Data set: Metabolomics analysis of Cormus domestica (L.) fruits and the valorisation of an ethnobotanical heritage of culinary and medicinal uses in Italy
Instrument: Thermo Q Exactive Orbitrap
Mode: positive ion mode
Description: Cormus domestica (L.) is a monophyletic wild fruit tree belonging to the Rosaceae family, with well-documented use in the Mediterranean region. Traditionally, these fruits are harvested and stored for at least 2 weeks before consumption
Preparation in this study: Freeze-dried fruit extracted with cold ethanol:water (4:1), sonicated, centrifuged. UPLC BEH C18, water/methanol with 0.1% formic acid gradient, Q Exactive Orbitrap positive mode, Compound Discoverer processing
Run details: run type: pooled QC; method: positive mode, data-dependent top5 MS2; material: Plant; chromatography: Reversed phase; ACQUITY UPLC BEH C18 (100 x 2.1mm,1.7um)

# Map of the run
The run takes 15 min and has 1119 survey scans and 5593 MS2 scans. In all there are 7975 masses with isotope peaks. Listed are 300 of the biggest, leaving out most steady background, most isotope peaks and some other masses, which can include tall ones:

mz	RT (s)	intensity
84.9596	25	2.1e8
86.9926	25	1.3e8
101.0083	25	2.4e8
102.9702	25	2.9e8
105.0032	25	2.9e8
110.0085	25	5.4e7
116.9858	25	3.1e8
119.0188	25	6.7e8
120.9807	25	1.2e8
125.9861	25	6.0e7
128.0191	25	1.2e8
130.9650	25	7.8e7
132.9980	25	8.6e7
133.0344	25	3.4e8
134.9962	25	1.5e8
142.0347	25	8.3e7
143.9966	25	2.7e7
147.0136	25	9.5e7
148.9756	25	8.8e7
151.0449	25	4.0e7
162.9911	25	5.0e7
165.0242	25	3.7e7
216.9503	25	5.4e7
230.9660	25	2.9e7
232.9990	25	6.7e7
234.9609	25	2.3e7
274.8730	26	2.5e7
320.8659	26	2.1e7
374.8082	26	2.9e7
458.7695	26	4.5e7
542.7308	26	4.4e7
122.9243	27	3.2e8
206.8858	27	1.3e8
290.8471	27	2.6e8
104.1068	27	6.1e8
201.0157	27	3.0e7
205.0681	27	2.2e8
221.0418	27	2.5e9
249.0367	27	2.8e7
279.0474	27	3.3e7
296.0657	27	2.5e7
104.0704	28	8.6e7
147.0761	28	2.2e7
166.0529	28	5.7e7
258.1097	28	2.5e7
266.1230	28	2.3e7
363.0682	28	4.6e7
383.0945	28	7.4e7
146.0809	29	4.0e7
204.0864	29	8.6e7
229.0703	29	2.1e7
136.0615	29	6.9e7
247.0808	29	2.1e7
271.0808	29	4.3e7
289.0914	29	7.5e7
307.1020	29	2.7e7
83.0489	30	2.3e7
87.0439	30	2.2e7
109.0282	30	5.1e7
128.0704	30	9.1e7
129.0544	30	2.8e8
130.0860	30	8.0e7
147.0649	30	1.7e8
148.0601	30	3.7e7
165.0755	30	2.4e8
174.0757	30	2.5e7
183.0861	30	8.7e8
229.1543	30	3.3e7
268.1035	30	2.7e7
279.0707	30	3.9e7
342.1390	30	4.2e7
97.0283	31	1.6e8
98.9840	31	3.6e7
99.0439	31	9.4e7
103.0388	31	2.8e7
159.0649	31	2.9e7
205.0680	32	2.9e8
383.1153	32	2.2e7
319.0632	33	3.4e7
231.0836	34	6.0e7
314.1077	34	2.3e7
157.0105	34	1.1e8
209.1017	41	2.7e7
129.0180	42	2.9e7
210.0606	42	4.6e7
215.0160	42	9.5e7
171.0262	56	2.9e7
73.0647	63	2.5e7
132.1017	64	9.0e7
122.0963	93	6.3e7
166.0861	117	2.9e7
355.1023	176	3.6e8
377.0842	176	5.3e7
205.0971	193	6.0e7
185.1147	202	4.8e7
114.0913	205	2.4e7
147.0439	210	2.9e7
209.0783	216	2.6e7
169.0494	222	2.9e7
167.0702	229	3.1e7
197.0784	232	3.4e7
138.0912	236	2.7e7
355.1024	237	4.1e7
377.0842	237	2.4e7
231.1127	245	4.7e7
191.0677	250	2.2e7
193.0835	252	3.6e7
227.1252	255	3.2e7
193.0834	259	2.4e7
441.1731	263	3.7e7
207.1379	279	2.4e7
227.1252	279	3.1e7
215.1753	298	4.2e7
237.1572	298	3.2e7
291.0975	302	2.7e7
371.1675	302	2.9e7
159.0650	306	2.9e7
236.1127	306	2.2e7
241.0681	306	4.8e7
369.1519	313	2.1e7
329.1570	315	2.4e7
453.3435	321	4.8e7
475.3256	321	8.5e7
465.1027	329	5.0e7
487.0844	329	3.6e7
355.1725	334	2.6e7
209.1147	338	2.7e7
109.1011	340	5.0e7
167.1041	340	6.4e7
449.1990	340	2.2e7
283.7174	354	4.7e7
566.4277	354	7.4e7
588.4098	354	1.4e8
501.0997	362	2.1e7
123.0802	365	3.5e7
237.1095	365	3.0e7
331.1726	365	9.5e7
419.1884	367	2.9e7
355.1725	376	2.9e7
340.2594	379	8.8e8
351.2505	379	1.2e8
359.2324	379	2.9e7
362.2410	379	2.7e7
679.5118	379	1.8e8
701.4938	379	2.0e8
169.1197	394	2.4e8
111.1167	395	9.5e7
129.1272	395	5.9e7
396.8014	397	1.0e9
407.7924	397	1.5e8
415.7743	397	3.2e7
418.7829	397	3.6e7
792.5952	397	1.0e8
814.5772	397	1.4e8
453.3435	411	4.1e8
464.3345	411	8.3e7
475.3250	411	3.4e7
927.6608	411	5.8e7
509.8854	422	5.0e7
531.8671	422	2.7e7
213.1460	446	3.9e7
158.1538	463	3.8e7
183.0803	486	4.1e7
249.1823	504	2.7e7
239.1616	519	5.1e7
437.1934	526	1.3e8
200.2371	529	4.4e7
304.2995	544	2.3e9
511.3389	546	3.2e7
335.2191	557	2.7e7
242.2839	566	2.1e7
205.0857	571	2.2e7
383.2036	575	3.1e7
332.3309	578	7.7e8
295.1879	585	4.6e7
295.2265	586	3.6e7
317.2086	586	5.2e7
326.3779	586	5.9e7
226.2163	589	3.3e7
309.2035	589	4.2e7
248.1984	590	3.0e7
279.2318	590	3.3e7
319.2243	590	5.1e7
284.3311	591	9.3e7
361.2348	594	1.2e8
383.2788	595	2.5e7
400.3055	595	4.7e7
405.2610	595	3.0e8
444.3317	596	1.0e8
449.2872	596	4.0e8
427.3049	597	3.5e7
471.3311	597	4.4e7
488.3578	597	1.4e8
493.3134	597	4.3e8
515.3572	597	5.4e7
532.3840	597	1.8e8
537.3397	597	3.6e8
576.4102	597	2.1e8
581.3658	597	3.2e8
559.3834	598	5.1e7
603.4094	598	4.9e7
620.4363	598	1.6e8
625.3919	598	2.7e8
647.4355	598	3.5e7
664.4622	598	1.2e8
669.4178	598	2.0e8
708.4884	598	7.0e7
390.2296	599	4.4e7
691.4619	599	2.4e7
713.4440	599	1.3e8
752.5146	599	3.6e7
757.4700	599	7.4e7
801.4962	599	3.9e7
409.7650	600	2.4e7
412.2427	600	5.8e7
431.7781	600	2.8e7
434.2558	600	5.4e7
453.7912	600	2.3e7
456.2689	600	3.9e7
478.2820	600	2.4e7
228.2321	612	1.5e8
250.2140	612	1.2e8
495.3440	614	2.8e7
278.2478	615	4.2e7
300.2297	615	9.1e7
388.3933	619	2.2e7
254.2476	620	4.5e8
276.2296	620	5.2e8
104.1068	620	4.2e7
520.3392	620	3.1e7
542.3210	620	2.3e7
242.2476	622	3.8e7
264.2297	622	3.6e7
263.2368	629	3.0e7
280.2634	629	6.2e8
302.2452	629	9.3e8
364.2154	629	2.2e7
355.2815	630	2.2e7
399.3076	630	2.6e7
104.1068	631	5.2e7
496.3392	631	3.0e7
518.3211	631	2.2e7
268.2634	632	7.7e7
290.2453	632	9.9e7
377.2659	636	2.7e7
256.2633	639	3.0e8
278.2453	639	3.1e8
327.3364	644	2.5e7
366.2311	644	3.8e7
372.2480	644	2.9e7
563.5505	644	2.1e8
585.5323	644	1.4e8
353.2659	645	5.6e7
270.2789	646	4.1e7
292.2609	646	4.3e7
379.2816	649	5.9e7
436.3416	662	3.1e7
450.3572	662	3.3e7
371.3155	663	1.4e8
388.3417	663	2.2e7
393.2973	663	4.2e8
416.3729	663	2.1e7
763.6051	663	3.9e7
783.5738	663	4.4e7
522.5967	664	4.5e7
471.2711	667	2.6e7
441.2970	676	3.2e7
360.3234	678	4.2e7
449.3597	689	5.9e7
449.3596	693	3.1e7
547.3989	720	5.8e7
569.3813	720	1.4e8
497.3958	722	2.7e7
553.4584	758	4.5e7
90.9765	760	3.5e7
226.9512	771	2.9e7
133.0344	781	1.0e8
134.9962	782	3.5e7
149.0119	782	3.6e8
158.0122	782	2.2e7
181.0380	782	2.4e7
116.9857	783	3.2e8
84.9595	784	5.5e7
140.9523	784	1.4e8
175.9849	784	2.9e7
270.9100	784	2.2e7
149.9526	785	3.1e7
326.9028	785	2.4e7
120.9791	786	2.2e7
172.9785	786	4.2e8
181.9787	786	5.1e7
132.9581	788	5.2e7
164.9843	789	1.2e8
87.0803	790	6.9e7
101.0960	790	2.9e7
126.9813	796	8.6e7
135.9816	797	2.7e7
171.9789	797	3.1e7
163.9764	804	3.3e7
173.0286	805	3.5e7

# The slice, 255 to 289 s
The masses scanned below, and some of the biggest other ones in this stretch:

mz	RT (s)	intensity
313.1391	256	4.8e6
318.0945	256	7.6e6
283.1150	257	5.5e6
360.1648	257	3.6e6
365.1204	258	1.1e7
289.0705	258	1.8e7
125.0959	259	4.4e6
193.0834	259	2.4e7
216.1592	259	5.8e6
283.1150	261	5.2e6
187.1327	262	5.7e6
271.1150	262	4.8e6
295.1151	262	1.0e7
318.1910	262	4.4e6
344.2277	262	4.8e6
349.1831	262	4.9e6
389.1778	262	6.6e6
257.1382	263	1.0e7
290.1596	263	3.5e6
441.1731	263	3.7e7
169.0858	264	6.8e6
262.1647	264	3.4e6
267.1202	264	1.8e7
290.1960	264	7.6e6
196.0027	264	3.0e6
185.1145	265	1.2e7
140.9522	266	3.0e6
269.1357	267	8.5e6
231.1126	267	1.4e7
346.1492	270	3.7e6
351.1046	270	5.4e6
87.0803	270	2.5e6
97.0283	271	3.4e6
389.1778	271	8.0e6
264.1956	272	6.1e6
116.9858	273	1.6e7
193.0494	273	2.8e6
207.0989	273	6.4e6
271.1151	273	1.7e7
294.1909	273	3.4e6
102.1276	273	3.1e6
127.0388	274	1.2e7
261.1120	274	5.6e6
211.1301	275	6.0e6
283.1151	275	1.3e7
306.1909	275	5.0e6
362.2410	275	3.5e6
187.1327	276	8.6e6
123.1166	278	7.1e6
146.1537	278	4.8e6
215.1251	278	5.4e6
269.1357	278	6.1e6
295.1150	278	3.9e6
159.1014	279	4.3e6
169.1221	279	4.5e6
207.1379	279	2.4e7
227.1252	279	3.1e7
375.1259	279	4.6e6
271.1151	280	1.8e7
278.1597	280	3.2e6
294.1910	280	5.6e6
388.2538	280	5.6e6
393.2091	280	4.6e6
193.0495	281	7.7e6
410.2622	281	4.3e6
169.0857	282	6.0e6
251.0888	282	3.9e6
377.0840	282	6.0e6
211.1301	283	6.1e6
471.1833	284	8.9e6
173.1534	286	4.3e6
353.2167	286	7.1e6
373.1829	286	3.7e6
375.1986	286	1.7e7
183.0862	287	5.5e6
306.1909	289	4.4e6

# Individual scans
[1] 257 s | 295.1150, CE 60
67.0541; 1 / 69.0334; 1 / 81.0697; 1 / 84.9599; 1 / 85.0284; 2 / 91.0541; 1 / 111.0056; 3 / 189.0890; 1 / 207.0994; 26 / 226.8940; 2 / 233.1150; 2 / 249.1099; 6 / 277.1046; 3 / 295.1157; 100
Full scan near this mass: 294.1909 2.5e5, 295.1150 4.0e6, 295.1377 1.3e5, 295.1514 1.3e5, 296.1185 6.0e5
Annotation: Ion C13H20NaO6+, likely [M+Na]+ of C13H20O6; structure open.
Fragment ions: 69.0334: C4H5O+ | 81.0697: C6H9+ | 85.0284: C4H5O2+ | 91.0541: C7H7+ | 111.0056: C3H4NaO3+ | 189.0890: C10H14NaO2+ | 207.0994: C10H16NaO3+ loss of C3H4O3 | 233.1150: C12H18NaO3+ loss of CH2O3 | 249.1099: C12H18NaO4+ loss of CH2O2 | 277.1046: C13H18NaO5+ loss of H2O | 295.1157: C13H20NaO6+ (precursor)

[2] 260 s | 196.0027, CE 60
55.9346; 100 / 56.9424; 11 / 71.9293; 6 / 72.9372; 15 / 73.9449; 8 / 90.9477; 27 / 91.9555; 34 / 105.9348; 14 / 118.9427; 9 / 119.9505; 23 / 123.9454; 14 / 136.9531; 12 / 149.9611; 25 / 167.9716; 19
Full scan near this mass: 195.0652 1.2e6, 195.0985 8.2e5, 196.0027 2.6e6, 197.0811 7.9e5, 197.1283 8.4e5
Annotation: Likely inorganic or metal-containing ion.

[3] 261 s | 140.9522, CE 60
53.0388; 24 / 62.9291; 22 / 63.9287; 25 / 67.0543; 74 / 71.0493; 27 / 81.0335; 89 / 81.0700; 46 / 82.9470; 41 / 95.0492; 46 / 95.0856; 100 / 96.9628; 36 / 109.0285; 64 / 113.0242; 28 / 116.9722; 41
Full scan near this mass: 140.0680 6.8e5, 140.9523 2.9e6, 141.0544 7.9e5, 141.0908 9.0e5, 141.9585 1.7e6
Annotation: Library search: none. No formula scored well. Losses from the precursor: CO2 to 96.9628.

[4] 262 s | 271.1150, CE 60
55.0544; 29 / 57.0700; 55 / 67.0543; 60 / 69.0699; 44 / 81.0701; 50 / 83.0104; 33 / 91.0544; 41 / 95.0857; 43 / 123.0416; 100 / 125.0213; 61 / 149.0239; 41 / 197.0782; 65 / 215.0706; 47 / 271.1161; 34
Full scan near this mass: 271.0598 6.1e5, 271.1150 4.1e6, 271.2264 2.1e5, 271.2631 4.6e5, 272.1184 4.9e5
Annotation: Best ion formula, uncertain: C11H20NaO6+.
Fragment ions: 55.0544: C4H7+ | 57.0700: C4H9+ | 67.0543: C5H7+ | 69.0699: C5H9+ | 81.0701: C6H9+ | 83.0104: C2H4NaO2+ | 91.0544: C7H7+ | 95.0857: C7H11+ | 123.0416: C5H8NaO2+ | 125.0213: C4H6NaO3+ | 197.0782: C8H14NaO4+ loss of C3H6O2 | 271.1161: C11H20NaO6+ (precursor)

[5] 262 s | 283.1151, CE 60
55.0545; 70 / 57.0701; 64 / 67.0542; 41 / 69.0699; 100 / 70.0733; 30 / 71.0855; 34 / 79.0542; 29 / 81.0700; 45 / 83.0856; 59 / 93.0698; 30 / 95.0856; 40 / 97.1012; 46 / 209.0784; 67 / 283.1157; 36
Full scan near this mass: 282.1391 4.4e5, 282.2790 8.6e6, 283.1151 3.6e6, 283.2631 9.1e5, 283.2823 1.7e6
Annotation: Ion C12H20NaO6+, likely [M+Na]+ of C12H20O6; structure open. This scan alone may not settle the call.
Fragment ions: 55.0545: C4H7+ | 57.0701: C4H9+ | 67.0542: C5H7+ | 69.0699: C5H9+ | 71.0855: C5H11+ | 79.0542: C6H7+ | 81.0700: C6H9+ | 83.0856: C6H11+ | 93.0698: C7H9+ | 95.0856: C7H11+ | 97.1012: C7H13+ | 209.0784: C9H14NaO4+ loss of C3H6O2 | 283.1157: C12H20NaO6+ (precursor)

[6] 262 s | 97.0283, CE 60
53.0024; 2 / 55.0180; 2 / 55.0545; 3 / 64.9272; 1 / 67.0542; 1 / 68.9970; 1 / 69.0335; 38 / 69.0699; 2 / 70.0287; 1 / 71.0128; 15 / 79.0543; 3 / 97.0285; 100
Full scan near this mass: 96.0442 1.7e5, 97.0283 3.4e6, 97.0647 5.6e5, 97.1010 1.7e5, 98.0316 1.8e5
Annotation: Ion formula C5H5O2+; adduct and structure open.
Fragment ions: 53.0024: C3HO+ loss of C2H4O | 55.0180: C3H3O+ loss of C2H2O | 69.0335: C4H5O+ loss of CO | 71.0128: C3H3O2+ loss of C2H2 | 97.0285: C5H5O2+ (precursor)

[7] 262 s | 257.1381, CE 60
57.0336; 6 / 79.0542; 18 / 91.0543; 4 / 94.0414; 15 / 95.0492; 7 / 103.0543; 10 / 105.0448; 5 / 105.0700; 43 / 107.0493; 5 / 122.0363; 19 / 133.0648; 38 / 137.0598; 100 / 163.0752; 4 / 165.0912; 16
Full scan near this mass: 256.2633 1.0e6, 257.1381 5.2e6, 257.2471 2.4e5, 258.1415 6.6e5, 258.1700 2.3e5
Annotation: Ion C13H21O5+, likely [M+H]+ of C13H20O5; structure open.
Fragment ions: 57.0336: C3H5O+ | 79.0542: C6H7+ | 91.0543: C7H7+ | 94.0414: C6H6O+• | 95.0492: C6H7O+ | 103.0543: C8H7+ | 105.0700: C8H9+ | 107.0493: C7H7O+ | 122.0363: C7H6O2+• | 133.0648: C9H9O+ | 137.0598: C8H9O2+ | 165.0912: C10H13O2+ loss of C3H8O3
Candidates for C13H20O5 [M+H]+, with the chance of each: 2-[4-(3-Hydroxypropyl)-2-methoxyphenoxy]-1,3-propanediol, COc1cc(CCCO)ccc1OC(CO)CO, p=0.50 | none of these, p=0.50

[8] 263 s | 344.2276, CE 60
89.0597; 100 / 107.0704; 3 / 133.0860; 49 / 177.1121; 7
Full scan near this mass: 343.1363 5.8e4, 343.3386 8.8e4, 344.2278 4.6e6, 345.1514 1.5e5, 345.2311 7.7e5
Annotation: C14H30O8, seen as [M+NH4]+; assigned to heptaethylene glycol, OCCOCCOCCOCCOCCOCCOCCO. Class: Organooxygen compounds.
Fragment ions: 89.0597: C4H9O2+ (piece *CCOCCO) | 133.0860: C6H13O3+ (piece *CCOCCOCCO) | 177.1121: C8H17O4+ (piece *CCOCCOCCOCCO)
Candidates for C14H30O8 [M+NH4]+, with the chance of each: heptaethylene glycol, OCCOCCOCCOCCOCCOCCOCCO, p=0.94 | none of these, p=0.06

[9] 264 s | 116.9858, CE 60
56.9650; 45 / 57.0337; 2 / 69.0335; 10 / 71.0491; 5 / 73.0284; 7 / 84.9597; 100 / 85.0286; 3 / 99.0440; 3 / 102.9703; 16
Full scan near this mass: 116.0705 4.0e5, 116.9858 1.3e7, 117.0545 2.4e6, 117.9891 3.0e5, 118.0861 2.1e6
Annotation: Likely inorganic or metal-containing ion.

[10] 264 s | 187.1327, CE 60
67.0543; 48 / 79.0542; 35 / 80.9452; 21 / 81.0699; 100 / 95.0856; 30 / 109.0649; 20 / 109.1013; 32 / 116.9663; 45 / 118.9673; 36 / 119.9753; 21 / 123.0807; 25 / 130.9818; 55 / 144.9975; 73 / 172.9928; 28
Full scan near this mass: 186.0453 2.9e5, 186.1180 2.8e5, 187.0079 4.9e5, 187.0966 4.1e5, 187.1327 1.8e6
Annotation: Ion C10H19O3+, likely [M+H]+ of C10H18O3; structure open.
Fragment ions: 67.0543: C5H7+ | 79.0542: C6H7+ | 81.0699: C6H9+ | 95.0856: C7H11+ loss of C3H8O3 | 109.0649: C7H9O+ | 109.1013: C8H13+ loss of C2H6O3 | 123.0807: C8H11O+

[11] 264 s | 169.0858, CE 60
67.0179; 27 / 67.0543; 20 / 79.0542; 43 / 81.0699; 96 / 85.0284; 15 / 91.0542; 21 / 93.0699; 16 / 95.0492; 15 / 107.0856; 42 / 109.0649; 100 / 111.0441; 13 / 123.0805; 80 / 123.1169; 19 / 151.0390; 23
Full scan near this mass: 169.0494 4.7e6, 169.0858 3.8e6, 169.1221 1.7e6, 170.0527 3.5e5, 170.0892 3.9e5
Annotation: Ion C9H13O3+, likely [M+H]+ of C9H12O3; structure open. The spectrum may be mixed.
Fragment ions: 67.0179: C4H3O+ | 67.0543: C5H7+ | 79.0542: C6H7+ loss of C3H6O3 | 81.0699: C6H9+ loss of C3H4O3 | 85.0284: C4H5O2+ loss of C5H8O | 91.0542: C7H7+ loss of C2H6O3 | 93.0699: C7H9+ loss of C2H4O3 | 95.0492: C6H7O+ loss of C3H6O2 | 107.0856: C8H11+ loss of CH2O3 | 109.0649: C7H9O+ loss of C2H4O2 | 111.0441: C6H7O2+ loss of C3H6O | 123.0805: C8H11O+ loss of CH2O2

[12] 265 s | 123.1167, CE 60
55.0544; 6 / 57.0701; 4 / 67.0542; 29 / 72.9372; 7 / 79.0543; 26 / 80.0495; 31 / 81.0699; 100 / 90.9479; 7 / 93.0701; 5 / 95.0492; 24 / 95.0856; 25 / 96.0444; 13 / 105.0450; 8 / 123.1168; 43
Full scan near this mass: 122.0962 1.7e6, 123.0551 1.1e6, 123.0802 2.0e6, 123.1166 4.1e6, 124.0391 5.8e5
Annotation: Ion formula C9H15+; adduct and structure open.
Fragment ions: 55.0544: C4H7+ loss of C5H8 | 57.0701: C4H9+ loss of C5H6 | 67.0542: C5H7+ loss of C4H8 | 79.0543: C6H7+ loss of C3H8 | 81.0699: C6H9+ loss of C3H6 | 93.0701: C7H9+ loss of C2H6 | 95.0856: C7H11+ loss of C2H4 | 123.1168: C9H15+ (precursor)

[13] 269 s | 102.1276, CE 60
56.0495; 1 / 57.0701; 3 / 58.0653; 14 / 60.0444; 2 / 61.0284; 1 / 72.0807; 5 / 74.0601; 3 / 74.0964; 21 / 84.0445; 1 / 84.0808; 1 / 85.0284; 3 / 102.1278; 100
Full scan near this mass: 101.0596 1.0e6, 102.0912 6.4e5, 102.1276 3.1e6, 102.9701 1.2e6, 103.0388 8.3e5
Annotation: Ion C6H16N+, likely [M+H]+ of C6H15N; structure open. Class: Organonitrogen compounds.
Fragment ions: 57.0701: C4H9+ loss of C2H7N | 58.0653: C3H8N+ loss of C3H8 | 72.0807: C4H10N+ loss of C2H6 | 74.0964: C4H12N+ loss of C2H4 | 102.1278: C6H16N+ (precursor)
Candidates for C6H15N [M+H]+, with the chance of each: Triethylamine, CCN(CC)CC, p=0.56 | none of these, p=0.44

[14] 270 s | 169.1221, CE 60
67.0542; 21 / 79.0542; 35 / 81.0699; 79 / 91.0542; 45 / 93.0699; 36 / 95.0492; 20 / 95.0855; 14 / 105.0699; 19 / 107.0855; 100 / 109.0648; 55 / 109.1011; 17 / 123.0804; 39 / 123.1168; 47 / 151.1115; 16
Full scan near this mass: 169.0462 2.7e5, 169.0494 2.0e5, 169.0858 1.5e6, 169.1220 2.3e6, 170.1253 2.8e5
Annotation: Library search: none. No formula scored well. Losses from the precursor: CH2O2 to 123.1168, C2H6O to 123.0804. Fragments with one fitting formula: 151.1115 C10H15O+, 123.1168 C9H15+, 123.0804 C8H11O+, 109.1011 C8H13+, 109.0648 C7H9O+, 107.0855 C8H11+, 95.0855 C7H11+, 95.0492 C6H7O+, 93.0699 C7H9+, 81.0699 C6H9+, 79.0542 C6H7+, 67.0542 C5H7+. The spectrum may be mixed.

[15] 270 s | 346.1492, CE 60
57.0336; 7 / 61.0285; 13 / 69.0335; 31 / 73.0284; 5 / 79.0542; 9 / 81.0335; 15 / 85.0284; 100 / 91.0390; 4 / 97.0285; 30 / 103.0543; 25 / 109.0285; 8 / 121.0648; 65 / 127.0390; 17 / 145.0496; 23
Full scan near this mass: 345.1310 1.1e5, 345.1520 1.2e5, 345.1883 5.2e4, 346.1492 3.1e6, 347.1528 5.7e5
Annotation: Ion C15H24NO8+, likely [M+NH4]+ of C15H20O8; structure open.
Fragment ions: 57.0336: C3H5O+ | 61.0285: C2H5O2+ | 69.0335: C4H5O+ | 73.0284: C3H5O2+ | 79.0542: C6H7+ | 81.0335: C5H5O+ | 85.0284: C4H5O2+ | 91.0390: C3H7O3+ | 97.0285: C5H5O2+ | 103.0543: C8H7+ | 109.0285: C6H5O2+ | 121.0648: C8H9O+ | 127.0390: C6H7O3+ | 145.0496: C6H9O4+
Candidates for C15H20O8 [M+NH4]+, with the chance of each: 3-phenyllactyl-glucose, O=C(OC1OC(CO)C(O)C(O)C1O)C(O)Cc1ccccc1, p=0.14 | O=C(O)C(Cc1ccccc1)OC1OC(CO)C(O)C(O)C1O (in silico), p=0.06 | O=C(O)C(COC1OC(CO)C(O)C(O)C1O)c1ccccc1, p=0.03 | none of these, p=0.77

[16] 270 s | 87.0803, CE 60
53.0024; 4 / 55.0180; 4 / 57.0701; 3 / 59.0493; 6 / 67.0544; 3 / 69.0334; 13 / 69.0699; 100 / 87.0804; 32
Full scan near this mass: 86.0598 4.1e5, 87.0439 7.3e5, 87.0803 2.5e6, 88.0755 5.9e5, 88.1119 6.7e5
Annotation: Ion C5H11O+, likely [M+H]+ of C5H10O; structure open.
Fragment ions: 59.0493: C3H7O+ loss of C2H4 | 69.0699: C5H9+ loss of H2O | 87.0804: C5H11O+ (precursor)
Candidates for C5H10O [M+H]+, with the chance of each: Cyclopentanol, OC1CCCC1, p=0.25 | 2-Methyltetrahydrofuran, CC1CCCO1, p=0.05 | Isoprenol, C=C(C)CCO, p=0.04 | Tetrahydropyran, C1CCOCC1, p=0.03 | none of these, p=0.63

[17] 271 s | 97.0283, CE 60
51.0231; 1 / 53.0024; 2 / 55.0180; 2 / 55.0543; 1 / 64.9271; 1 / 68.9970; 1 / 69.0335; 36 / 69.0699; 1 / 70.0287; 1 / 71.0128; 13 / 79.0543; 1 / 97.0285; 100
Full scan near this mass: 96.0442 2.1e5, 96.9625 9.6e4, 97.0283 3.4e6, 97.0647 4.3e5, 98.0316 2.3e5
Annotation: Ion formula C5H5O2+; adduct and structure open.
Fragment ions: 53.0024: C3HO+ loss of C2H4O | 55.0180: C3H3O+ loss of C2H2O | 69.0335: C4H5O+ loss of CO | 71.0128: C3H3O2+ loss of C2H2 | 97.0285: C5H5O2+ (precursor)

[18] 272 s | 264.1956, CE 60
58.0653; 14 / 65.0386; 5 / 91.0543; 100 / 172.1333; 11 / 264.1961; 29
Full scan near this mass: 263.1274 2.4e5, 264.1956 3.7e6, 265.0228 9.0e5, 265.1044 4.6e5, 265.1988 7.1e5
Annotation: Ion C16H26NO2+, likely [M]+ of C16H26NO2; structure open. Class: Benzene and substituted derivatives.
Fragment ions: 58.0653: C3H8N+ | 65.0386: C5H5+ | 91.0543: C7H7+ | 172.1333: C9H18NO2+ loss of C7H8 | 264.1961: C16H26NO2+ (precursor)
Candidates for C16H26NO2 [M]+, with the chance of each: C[N+](C)(CCCCCCC(=O)O)Cc1ccccc1 (in silico), p=0.18 | none of these, p=0.82

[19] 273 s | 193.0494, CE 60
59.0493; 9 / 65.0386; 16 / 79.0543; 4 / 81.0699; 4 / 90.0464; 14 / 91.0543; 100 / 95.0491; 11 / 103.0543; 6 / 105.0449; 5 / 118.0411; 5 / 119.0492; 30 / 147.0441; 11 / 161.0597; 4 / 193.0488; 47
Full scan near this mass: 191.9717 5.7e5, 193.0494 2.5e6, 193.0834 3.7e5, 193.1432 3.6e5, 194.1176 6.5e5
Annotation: Ion C10H9O4+, likely [M+H]+ of C10H8O4; structure open.
Fragment ions: 65.0386: C5H5+ | 79.0543: C6H7+ | 90.0464: C7H6+• | 91.0543: C7H7+ | 95.0491: C6H7O+ loss of C4H2O3 | 103.0543: C8H7+ loss of C2H2O4 | 119.0492: C8H7O+ loss of C2H2O3 | 147.0441: C9H7O2+ loss of CH2O2 | 193.0488: C10H9O4+ (precursor)

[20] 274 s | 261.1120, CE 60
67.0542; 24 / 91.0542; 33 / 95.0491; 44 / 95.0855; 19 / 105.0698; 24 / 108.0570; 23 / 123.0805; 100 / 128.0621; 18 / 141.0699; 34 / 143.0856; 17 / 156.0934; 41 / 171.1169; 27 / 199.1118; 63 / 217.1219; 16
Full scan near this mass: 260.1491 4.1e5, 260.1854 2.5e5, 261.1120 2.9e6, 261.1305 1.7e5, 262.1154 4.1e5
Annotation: Ion formula C15H17O4+; adduct and structure open.
Fragment ions: 67.0542: C5H7+ | 91.0542: C7H7+ | 95.0491: C6H7O+ | 95.0855: C7H11+ | 105.0698: C8H9+ | 108.0570: C7H8O+• | 123.0805: C8H11O+ | 128.0621: C10H8+• | 141.0699: C11H9+ | 143.0856: C11H11+ | 156.0934: C12H12+• | 171.1169: C13H15+ loss of C2H2O4 | 199.1118: C14H15O+ loss of CH2O3 | 217.1219: C14H17O2+ loss of CO2

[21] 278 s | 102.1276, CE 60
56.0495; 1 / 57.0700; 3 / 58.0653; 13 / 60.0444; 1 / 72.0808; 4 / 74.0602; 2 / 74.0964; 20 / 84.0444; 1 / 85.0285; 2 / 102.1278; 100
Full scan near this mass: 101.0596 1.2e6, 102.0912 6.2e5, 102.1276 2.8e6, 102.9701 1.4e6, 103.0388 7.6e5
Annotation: Ion C6H16N+, likely [M+H]+ of C6H15N; structure open. Class: Organonitrogen compounds.
Fragment ions: 57.0700: C4H9+ loss of C2H7N | 58.0653: C3H8N+ loss of C3H8 | 72.0808: C4H10N+ loss of C2H6 | 74.0964: C4H12N+ loss of C2H4 | 102.1278: C6H16N+ (precursor)
Candidates for C6H15N [M+H]+, with the chance of each: Triethylamine, CCN(CC)CC, p=0.56 | none of these, p=0.44

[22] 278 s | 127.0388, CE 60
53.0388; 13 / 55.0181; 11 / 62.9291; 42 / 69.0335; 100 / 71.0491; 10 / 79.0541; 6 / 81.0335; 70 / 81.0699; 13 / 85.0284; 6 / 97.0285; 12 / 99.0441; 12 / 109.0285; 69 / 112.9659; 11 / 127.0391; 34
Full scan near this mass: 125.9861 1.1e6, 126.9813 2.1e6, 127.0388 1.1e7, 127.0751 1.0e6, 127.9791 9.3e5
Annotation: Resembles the [M+H-H2O]+ spectrum of 3,4-dihydroxyphenylglycol (OCC(O)c1ccc(O)c(O)c1, m/z 153.0546); the precursor differs by -C2H2. (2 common, 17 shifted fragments) That gives C6H7O3+. The link is tentative.
Fragment ions: 53.0388: C4H5+ loss of C2H2O3 | 69.0335: C4H5O+ loss of C2H2O2 | 71.0491: C4H7O+ loss of C2O2 | 81.0335: C5H5O+ loss of CH2O2 | 85.0284: C4H5O2+ loss of C2H2O | 97.0285: C5H5O2+ loss of CH2O | 99.0441: C5H7O2+ loss of CO | 109.0285: C6H5O2+ loss of H2O | 127.0391: C6H7O3+ (precursor)

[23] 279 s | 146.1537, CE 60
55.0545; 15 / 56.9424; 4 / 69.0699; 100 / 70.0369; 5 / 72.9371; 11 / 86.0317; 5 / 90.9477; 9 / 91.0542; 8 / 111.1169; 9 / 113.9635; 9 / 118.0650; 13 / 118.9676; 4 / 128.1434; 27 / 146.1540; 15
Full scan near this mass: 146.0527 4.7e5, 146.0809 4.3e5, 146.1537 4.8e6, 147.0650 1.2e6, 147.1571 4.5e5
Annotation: Ion C8H20NO+, likely [M+H]+ of C8H19NO; structure open.
Fragment ions: 55.0545: C4H7+ | 69.0699: C5H9+ | 111.1169: C8H15+ loss of H2O + NH3 | 128.1434: C8H18N+ loss of H2O | 146.1540: C8H20NO+ (precursor)
Candidates for C8H19NO [M+H]+, with the chance of each: heptaminol, CC(N)CCCC(C)(C)O, p=0.35 | 8-aminooctan-2-ol, CC(O)CCCCCCN, p=0.21 | 8-aminooctan-3-ol, CCC(O)CCCCCN, p=0.14 | 4-aminooctan-2-ol, CCCCC(N)CC(C)O, p=0.03 | 1-aminooctan-4-ol, CCCCC(O)CCCN, p=0.03 | none of these, p=0.24

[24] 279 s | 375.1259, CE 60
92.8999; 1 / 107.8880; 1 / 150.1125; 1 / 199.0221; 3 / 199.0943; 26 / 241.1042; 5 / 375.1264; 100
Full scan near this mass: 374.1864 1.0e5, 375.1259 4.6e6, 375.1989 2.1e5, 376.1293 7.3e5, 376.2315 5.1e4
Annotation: Ion C14H24NaO10+, likely [M+Na]+ of C14H24O10; structure open.
Fragment ions: 199.0221: C6H8NaO6+ | 199.0943: C8H16NaO4+ | 241.1042: C10H18NaO5+ | 375.1264: C14H24NaO10+ (precursor)

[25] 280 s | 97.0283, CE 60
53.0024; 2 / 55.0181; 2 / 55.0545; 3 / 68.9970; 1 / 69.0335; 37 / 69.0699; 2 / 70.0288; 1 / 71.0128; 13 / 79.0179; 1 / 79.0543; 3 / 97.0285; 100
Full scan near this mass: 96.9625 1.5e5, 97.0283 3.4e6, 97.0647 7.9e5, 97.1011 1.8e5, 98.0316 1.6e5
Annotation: Ion formula C5H5O2+; adduct and structure open.
Fragment ions: 53.0024: C3HO+ loss of C2H4O | 55.0181: C3H3O+ loss of C2H2O | 69.0335: C4H5O+ loss of CO | 71.0128: C3H3O2+ loss of C2H2 | 97.0285: C5H5O2+ (precursor)

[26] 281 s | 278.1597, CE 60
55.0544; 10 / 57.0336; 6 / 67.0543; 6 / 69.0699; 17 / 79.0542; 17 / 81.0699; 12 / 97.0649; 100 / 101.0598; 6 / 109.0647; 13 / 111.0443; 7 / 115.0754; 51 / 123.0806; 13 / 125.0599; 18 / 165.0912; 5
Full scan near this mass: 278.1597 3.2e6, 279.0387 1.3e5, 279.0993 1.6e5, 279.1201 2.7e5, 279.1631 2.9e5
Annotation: Ion formula C12H24NO6+; adduct and structure open.
Fragment ions: 55.0544: C4H7+ | 57.0336: C3H5O+ | 67.0543: C5H7+ | 69.0699: C5H9+ | 79.0542: C6H7+ | 81.0699: C6H9+ | 97.0649: C6H9O+ | 101.0598: C5H9O2+ | 109.0647: C7H9O+ | 111.0443: C6H7O2+ | 115.0754: C6H11O2+ | 123.0806: C8H11O+ | 125.0599: C7H9O2+ | 165.0912: C10H13O2+

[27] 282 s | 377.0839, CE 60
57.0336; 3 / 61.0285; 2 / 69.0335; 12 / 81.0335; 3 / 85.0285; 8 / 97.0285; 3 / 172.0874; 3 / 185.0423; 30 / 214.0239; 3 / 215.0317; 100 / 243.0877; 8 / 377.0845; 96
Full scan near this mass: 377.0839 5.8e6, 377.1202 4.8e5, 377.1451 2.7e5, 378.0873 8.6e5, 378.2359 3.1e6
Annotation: Ion C16H18NaO9+, likely [M+Na]+ of C16H18O9; structure open.
Fragment ions: 69.0335: C4H5O+ | 85.0285: C4H5O2+ | 185.0423: C6H10NaO5+ | 215.0317: C10H8NaO4+ | 377.0845: C16H18NaO9+ (precursor)

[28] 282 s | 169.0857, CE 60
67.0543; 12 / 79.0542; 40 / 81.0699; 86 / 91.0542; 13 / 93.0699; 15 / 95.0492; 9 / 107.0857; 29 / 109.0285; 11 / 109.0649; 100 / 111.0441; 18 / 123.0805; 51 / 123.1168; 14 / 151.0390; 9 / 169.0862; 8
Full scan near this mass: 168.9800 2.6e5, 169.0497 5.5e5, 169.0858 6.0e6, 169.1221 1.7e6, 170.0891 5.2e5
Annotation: Ion C9H13O3+, likely [M+H]+ of C9H12O3; structure open.
Fragment ions: 67.0543: C5H7+ | 79.0542: C6H7+ loss of C3H6O3 | 81.0699: C6H9+ loss of C3H4O3 | 91.0542: C7H7+ loss of C2H6O3 | 93.0699: C7H9+ loss of C2H4O3 | 95.0492: C6H7O+ loss of C3H6O2 | 107.0857: C8H11+ loss of CH2O3 | 109.0285: C6H5O2+ loss of C3H8O | 109.0649: C7H9O+ loss of C2H4O2 | 111.0441: C6H7O2+ loss of C3H6O | 123.0805: C8H11O+ loss of CH2O2 | 169.0862: C9H13O3+ (precursor)
Candidates for C9H12O3 [M+H]+, with the chance of each: 3-methyl-2-(3-oxobutyl)-2H-furan-5-one, CC(=O)CCC1OC(=O)C=C1C, p=0.06 | (4-methyl-6-oxohexa-2,4-dienyl) acetate, CC(=O)OCC=CC(C)=CC=O, p=0.04 | none of these, p=0.90

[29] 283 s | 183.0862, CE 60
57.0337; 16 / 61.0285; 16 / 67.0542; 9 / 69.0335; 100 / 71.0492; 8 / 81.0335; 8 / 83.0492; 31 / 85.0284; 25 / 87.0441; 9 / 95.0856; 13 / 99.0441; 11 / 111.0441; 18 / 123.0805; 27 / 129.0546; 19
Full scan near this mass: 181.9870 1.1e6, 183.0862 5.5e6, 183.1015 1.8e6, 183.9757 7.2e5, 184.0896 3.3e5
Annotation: Formula C6H14O6, ion [M+H]+. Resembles Mannitol (C(O)(CO)C(O)C(O)C(O)CO) but not peak for peak; possibly an isomer. Compound class: Organooxygen compounds.
Fragment ions: 57.0337: C3H5O+ | 61.0285: C2H5O2+ | 67.0542: C5H7+ | 69.0335: C4H5O+ | 71.0492: C4H7O+ | 81.0335: C5H5O+ | 83.0492: C5H7O+ | 85.0284: C4H5O2+ | 87.0441: C4H7O2+ | 99.0441: C5H7O2+ | 111.0441: C6H7O2+ | 129.0546: C6H9O3+ loss of 3 H2O

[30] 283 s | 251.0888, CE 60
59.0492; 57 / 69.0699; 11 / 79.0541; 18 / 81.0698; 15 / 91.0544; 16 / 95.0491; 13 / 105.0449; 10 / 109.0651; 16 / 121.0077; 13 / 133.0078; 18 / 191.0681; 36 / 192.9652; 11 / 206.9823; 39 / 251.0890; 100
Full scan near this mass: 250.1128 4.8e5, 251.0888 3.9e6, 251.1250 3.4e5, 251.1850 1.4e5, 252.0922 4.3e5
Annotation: Ion formula C11H16NaO5+; adduct and structure open. Another ion of the same compound would help confirm this.
Fragment ions: 59.0492: C3H7O+ | 69.0699: C5H9+ | 79.0541: C6H7+ | 81.0698: C6H9+ | 91.0544: C7H7+ | 95.0491: C6H7O+ | 109.0651: C7H9O+ | 191.0681: C9H12NaO3+ loss of C2H4O2 | 251.0890: C11H16NaO5+ (precursor)

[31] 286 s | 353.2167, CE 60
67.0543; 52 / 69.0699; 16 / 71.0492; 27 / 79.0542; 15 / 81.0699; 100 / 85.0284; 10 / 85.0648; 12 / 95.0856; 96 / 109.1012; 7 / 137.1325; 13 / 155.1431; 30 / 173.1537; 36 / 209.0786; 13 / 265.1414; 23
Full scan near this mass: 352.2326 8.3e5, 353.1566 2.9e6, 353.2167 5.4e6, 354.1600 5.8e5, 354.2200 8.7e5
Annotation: Ion C16H33O8+, likely [M+H]+ of C16H32O8; structure open. Class: Fatty Acyls.
Fragment ions: 67.0543: C5H7+ | 69.0699: C5H9+ | 71.0492: C4H7O+ | 79.0542: C6H7+ | 81.0699: C6H9+ | 85.0284: C4H5O2+ | 85.0648: C5H9O+ | 95.0856: C7H11+ | 109.1012: C8H13+ | 137.1325: C10H17+ | 155.1431: C10H19O+ | 173.1537: C10H21O2+

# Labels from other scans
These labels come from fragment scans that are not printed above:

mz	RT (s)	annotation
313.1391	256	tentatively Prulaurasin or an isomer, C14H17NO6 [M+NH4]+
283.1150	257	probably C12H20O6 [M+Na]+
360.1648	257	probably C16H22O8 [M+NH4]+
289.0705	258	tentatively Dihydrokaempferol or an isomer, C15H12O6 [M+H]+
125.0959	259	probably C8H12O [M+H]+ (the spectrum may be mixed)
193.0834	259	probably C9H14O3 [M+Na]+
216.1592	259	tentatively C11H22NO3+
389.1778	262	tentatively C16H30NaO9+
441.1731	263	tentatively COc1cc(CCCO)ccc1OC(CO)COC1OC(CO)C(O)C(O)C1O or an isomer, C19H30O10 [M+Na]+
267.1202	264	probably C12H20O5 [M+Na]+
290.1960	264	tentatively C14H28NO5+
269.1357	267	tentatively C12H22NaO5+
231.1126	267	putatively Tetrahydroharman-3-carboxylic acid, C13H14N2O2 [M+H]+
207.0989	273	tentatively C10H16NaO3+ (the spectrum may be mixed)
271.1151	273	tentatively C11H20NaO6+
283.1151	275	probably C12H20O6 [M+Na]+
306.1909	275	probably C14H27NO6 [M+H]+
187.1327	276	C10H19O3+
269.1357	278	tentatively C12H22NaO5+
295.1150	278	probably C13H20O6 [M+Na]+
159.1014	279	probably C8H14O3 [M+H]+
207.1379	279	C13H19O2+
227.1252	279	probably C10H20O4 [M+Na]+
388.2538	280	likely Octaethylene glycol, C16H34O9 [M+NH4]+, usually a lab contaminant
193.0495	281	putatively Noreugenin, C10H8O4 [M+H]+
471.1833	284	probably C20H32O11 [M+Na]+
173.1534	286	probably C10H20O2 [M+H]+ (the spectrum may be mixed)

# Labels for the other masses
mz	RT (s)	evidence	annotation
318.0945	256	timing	probably [M+Na]+ of the molecule that gives 313.1391 (tentatively Prulaurasin or an isomer)
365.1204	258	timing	probably [M+Na]+ of the molecule that gives 360.1648 (C16H22O8)
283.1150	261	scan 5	probably C12H20O6 [M+Na]+
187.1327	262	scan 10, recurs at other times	probably C10H18O3 [M+H]+ (perhaps background, or a peak's tail)
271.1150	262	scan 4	tentatively C11H20NaO6+
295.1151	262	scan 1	probably C13H20O6 [M+Na]+
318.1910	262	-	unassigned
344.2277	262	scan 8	heptaethylene glycol, C14H30O8 [M+NH4]+, usually a lab contaminant
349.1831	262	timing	probably [M+Na]+ of the molecule that gives 344.2277 (heptaethylene glycol), usually a lab contaminant
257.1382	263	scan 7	probably C13H20O5 [M+H]+
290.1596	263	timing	probably [M+NH4]+ of the molecule that gives 295.1151 (C13H20O6)
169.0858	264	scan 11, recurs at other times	probably C9H12O3 [M+H]+ (the spectrum may be mixed) (perhaps background, or a peak's tail)
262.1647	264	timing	probably [M+NH4]+ of the molecule that gives 267.1202 (C12H20O5)
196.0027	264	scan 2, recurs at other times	probably an inorganic or metal-containing ion (perhaps background, or a peak's tail)
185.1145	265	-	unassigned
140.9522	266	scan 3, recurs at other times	unassigned (perhaps background, or a peak's tail)
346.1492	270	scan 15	probably C15H20O8 [M+NH4]+
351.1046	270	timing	probably [M+Na]+ of the molecule that gives 346.1492 (C15H20O8)
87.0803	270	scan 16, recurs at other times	probably C5H10O [M+H]+ (perhaps background, or a peak's tail)
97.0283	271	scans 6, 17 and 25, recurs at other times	C5H5O2+ (perhaps background, or a peak's tail)
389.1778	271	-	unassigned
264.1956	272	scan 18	probably C16H26NO2 [M]+
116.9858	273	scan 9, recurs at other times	probably an inorganic or metal-containing ion (perhaps background, or a peak's tail)
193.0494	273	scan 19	probably C10H8O4 [M+H]+
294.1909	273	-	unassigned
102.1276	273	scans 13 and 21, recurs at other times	probably C6H15N [M+H]+ (perhaps background, or a peak's tail)
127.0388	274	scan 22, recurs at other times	C6H7O3+ (perhaps background, or a peak's tail)
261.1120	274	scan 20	C15H17O4+
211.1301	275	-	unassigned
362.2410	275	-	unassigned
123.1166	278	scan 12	C9H15+
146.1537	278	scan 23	probably C8H19NO [M+H]+
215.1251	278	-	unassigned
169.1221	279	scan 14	unassigned
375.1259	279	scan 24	probably C14H24O10 [M+Na]+
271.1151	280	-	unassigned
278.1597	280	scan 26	C12H24NO6+
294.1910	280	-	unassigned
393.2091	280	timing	probably [M+Na]+ of the molecule that gives 388.2538 (likely Octaethylene glycol), usually a lab contaminant
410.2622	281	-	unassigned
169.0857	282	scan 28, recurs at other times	probably C9H12O3 [M+H]+ (perhaps background, or a peak's tail)
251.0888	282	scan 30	probably C11H16NaO5+
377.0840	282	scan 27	probably C16H18O9 [M+Na]+
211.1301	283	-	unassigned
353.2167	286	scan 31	probably C16H32O8 [M+H]+
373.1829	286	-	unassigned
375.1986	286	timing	probably [M+Na]+ of the molecule that gives 353.2167 (C16H32O8)
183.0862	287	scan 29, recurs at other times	tentatively Mannitol or an isomer, C6H14O6 [M+H]+ (perhaps background, or a peak's tail)
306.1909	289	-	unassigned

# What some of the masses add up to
- At 256 s, 2 masses probably come from one molecule, tentatively Prulaurasin or an isomer (C14H17NO6): 313.1391 [M+NH4]+ and 318.0945 [M+Na]+.
- At 257 s, 2 masses probably come from one molecule, C16H22O8: 360.1648 [M+NH4]+ and 365.1204 [M+Na]+.
- At 262 s, 2 masses probably come from one molecule, heptaethylene glycol (C14H30O8), usually a lab contaminant: 344.2277 [M+NH4]+ and 349.1831 [M+Na]+.
- At 262 s, 2 masses probably come from one molecule, C13H20O6: 295.1151 [M+Na]+ and 290.1596 [M+NH4]+.
- At 264 s, 2 masses probably come from one molecule, C12H20O5: 267.1202 [M+Na]+ and 262.1647 [M+NH4]+.
- At 270 s, 2 masses probably come from one molecule, C15H20O8: 346.1492 [M+NH4]+ and 351.1046 [M+Na]+.
- At 280 s, 2 masses probably come from one molecule, likely Octaethylene glycol (C16H34O9), usually a lab contaminant: 388.2538 [M+NH4]+ and 393.2091 [M+Na]+.
- At 286 s, 2 masses probably come from one molecule, C16H32O8: 353.2167 [M+H]+ and 375.1986 [M+Na]+.